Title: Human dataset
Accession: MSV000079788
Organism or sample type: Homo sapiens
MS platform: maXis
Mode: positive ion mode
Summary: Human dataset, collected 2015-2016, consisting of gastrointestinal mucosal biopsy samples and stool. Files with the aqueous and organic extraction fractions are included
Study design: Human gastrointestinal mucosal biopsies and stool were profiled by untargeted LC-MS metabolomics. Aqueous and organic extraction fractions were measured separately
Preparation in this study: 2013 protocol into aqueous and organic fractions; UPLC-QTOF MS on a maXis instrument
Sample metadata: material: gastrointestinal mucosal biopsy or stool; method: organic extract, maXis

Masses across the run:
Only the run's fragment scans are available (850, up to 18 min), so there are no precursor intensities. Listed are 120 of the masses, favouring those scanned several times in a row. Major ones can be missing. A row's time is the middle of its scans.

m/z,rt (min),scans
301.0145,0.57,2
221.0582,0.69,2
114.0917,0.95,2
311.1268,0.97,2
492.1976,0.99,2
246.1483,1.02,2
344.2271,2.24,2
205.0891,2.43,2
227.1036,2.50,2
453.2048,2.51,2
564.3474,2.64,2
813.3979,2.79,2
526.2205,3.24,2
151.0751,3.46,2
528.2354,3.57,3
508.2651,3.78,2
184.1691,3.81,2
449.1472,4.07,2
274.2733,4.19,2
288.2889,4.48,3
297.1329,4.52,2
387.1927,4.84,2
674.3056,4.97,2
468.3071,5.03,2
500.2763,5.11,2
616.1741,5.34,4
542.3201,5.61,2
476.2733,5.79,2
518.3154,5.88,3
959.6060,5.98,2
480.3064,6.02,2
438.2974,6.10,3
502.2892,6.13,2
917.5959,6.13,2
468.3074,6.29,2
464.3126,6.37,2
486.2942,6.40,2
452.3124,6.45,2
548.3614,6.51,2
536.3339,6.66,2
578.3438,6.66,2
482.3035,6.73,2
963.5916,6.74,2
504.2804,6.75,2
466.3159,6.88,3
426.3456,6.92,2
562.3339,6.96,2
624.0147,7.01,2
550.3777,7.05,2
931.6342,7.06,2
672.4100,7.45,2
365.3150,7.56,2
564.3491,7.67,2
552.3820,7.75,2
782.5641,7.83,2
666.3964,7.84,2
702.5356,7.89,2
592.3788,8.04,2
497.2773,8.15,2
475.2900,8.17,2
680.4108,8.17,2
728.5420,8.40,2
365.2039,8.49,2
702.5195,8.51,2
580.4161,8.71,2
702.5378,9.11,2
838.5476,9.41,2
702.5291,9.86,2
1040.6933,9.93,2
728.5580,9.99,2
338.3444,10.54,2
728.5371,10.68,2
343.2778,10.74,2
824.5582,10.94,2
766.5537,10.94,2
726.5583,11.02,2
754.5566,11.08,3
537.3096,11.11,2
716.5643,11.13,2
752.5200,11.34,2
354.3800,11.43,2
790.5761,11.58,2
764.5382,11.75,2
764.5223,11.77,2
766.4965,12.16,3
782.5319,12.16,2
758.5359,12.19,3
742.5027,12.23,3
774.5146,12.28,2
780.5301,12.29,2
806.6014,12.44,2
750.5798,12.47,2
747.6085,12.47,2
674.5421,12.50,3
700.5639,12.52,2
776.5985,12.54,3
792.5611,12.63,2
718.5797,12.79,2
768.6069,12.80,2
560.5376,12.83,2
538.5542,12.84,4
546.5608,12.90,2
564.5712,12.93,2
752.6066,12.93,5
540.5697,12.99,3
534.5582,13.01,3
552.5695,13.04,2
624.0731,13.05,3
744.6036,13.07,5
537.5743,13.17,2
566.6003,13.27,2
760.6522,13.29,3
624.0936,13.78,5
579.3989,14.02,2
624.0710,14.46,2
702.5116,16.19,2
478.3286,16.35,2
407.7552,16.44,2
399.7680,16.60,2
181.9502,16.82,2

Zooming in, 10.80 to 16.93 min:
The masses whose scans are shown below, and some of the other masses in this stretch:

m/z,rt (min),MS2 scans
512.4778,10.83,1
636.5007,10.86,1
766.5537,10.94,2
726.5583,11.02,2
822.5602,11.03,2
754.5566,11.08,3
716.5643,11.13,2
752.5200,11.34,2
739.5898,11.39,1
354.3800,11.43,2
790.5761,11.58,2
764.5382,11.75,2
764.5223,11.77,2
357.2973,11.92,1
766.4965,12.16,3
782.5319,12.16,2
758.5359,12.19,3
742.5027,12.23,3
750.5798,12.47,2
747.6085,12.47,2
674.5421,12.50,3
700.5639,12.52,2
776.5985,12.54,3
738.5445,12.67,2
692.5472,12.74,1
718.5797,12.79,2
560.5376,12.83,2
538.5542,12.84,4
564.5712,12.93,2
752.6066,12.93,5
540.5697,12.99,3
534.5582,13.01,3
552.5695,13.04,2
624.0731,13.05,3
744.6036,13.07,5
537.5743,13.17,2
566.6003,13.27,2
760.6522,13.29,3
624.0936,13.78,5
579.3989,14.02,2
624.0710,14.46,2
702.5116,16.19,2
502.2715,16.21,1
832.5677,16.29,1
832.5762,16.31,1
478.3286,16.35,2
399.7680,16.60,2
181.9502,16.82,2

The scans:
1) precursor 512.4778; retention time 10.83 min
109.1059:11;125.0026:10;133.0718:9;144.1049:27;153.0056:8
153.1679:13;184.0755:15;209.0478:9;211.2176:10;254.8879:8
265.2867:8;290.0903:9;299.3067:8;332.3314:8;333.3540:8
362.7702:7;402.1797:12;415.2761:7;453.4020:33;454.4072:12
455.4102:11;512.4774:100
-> Mass differences fit C3H9N to 453.4020. No formula scored well. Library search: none.

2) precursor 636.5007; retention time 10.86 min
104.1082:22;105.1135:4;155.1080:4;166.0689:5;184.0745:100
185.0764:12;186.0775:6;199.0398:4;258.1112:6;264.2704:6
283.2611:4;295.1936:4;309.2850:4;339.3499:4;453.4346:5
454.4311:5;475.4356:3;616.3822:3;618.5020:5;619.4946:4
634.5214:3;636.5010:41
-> Ion C34H71NO7P+, likely [M+H]+ of C34H70NO7P; structure open. Class: Glycerophospholipids. A better scan would help confirm this.

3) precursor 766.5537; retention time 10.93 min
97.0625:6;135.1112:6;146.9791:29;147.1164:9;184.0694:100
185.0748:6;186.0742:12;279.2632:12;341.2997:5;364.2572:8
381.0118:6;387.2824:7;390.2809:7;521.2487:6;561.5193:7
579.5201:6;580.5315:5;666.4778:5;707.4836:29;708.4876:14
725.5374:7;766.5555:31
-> Mass differences fit C3H9N to 707.4836. Small ions: 147.1164 C11H15+, 135.1112 C5H15N2O2+. No formula scored well. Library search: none.

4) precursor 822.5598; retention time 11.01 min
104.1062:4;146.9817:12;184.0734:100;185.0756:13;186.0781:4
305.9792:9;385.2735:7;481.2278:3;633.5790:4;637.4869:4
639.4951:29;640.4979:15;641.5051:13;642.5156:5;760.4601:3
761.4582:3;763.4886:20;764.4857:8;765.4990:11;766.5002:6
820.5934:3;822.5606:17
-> Tentatively the lipid PC 38:6;O (C46H80NO9P, [M+H]+).
Fragment ions: 763.4886 = C43H72O9P+; 764.4857 = C42H71NO9P+; 765.4990 = C43H74O9P+; 766.5002 = C42H73NO9P+; 822.5606 = C46H81NO9P+ precursor

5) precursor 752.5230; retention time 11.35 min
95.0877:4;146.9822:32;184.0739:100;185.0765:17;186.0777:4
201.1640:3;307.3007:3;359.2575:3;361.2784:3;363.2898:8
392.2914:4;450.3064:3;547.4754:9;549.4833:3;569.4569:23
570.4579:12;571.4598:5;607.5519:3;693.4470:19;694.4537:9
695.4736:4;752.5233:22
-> Tentative composition C42H75NO8P+.
Fragment ions: 146.9822 = C4H4O4P+; 363.2898 = C23H39O3+; 570.4579 = C33H65NO4P+; 693.4470 = C39H66O8P+; 752.5233 = C42H75NO8P+ precursor

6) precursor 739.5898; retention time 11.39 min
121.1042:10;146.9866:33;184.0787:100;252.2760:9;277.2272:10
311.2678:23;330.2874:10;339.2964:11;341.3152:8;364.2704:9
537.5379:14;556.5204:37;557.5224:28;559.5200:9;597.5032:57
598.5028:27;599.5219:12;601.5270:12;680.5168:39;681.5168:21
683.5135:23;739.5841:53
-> Mass differences fit C3H9N to 680.5168. No formula scored well. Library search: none.

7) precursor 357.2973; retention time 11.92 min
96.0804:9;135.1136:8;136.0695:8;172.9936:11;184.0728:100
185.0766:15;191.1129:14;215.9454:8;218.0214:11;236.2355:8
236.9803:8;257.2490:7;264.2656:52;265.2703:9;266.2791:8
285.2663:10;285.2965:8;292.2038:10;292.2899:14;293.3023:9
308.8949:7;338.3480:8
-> Small ions: 96.0804 C6H10N+. No formula scored well. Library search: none.

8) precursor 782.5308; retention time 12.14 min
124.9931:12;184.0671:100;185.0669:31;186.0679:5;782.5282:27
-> Tentative composition C43H77NO9P+.

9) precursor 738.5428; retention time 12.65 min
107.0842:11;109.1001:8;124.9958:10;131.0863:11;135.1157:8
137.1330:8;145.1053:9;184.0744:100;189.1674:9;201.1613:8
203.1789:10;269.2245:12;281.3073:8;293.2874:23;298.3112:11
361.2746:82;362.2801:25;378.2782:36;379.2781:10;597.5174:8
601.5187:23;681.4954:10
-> The ion is C42H77NO7P+. Class: Glycerophospholipids.
Fragment ions: 107.0842 = C8H11+; 109.1001 = C8H13+; 131.0863 = C10H11+; 135.1157 = C10H15+; 137.1330 = C10H17+; 201.1613 = C15H21+; 203.1789 = C15H23+; 269.2245 = C20H29+; 298.3112 = C19H40NO+; 601.5187 = C39H69O4+

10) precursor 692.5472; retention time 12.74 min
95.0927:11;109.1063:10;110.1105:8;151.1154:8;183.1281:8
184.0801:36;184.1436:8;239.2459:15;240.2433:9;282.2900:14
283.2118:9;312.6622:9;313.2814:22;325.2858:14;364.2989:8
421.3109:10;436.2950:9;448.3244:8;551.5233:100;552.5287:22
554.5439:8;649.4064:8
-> No formula scored well. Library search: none.

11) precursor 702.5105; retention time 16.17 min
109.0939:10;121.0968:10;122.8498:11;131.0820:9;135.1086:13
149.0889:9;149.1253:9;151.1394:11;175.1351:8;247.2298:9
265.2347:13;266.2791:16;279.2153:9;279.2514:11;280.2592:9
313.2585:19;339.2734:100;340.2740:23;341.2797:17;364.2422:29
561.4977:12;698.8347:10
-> No formula scored well. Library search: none.

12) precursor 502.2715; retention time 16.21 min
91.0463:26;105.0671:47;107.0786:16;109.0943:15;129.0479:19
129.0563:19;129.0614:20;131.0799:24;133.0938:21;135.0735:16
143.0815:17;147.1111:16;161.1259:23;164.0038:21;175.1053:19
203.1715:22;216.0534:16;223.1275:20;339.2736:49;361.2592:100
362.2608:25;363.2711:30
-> Small ions: 147.1111 C6H15N2O2+, 131.0799 C5H11N2O2+. No formula scored well. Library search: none.

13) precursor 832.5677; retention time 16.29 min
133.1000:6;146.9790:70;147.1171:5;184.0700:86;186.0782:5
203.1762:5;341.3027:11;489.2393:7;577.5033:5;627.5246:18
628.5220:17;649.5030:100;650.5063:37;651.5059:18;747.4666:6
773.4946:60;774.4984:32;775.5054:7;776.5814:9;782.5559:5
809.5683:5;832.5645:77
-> Mass differences fit C3H9N to 773.4946. Small ions: 147.1171 C11H15+. No formula scored well. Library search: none.

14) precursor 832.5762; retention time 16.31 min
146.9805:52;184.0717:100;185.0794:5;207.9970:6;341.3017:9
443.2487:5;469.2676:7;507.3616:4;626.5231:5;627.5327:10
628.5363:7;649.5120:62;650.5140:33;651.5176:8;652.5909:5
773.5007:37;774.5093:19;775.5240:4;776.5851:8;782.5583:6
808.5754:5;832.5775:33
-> Tentative composition C46H84NNaO8P+. Class: Glycerophospholipids.
Fragment ions: 146.9805 = C2H5NaO4P+; 207.9970 = C3H8NNaO6P+; 341.3017 = C21H41O3+; 773.5007 = C43H75NaO8P+; 775.5240 = C43H77NaO8P+; 832.5775 = C46H84NNaO8P+ precursor

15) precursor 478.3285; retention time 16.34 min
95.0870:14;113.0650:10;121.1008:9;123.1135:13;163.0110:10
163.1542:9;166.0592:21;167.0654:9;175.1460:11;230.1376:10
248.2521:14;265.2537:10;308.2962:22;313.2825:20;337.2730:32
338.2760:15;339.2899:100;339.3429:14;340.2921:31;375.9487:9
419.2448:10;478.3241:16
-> Tentative composition C24H49NO6P+. This spectrum alone may not be enough to confirm it.
Fragment ions: 121.1008 = C9H13+; 175.1460 = C13H19+; 265.2537 = C18H33O+; 308.2962 = C20H38NO+; 337.2730 = C21H37O3+; 339.2899 = C21H39O3+; 478.3241 = C24H49NO6P+ precursor
Ranked candidates for C24H50NO7P [M+H-H2O]+: CCCCCCCCCCCCCCCCCC(=O)OCC(O)COP(=O)(O)OCCNC: 0.16; not listed: 0.84

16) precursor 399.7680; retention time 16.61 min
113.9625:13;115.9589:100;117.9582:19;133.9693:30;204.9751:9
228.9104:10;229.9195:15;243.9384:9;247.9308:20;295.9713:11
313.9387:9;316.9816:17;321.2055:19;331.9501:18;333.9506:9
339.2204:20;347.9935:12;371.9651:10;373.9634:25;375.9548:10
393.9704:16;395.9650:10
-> Reads as inorganic or metal-containing ion. A better scan would help confirm this.

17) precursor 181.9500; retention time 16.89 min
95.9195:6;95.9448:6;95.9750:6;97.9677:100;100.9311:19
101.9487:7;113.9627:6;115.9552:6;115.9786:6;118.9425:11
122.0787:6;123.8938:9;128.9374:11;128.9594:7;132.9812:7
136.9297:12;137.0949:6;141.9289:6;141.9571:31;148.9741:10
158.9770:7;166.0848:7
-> Reads as inorganic or metal-containing ion. A better scan would help confirm this.

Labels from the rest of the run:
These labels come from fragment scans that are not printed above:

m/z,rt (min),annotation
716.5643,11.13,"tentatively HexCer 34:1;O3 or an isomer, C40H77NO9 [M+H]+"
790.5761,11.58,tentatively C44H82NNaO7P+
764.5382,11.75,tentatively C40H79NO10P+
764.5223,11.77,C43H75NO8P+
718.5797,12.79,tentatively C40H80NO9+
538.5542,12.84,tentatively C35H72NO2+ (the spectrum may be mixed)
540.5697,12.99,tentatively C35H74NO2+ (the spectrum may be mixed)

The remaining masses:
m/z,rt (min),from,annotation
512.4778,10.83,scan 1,unlabelled
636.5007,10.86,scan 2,probably C34H70NO7P [M+H]+
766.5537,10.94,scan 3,unlabelled
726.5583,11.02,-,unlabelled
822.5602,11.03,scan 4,"tentatively PC 38:6;O, C46H80NO9P [M+H]+"
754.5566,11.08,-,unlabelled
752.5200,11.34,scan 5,tentatively C42H75NO8P+
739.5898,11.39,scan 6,unlabelled
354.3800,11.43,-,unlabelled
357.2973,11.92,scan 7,unlabelled
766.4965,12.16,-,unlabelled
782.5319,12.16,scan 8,tentatively C43H77NO9P+
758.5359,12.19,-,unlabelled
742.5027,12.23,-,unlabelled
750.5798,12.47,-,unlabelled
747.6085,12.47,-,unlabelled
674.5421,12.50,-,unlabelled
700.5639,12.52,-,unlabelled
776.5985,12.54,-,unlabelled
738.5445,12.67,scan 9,C42H77NO7P+
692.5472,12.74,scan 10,unlabelled
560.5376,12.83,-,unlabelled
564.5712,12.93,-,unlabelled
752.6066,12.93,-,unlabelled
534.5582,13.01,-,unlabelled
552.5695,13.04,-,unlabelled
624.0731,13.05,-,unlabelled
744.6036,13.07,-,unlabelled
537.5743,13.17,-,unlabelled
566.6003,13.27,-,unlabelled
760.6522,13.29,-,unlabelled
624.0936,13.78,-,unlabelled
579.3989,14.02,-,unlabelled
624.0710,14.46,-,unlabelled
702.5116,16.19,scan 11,unlabelled
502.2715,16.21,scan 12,unlabelled
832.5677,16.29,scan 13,unlabelled
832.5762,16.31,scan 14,tentatively C46H84NNaO8P+
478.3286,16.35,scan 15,tentatively C24H49NO6P+
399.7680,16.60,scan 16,probably an inorganic or metal-containing ion
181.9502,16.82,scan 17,probably an inorganic or metal-containing ion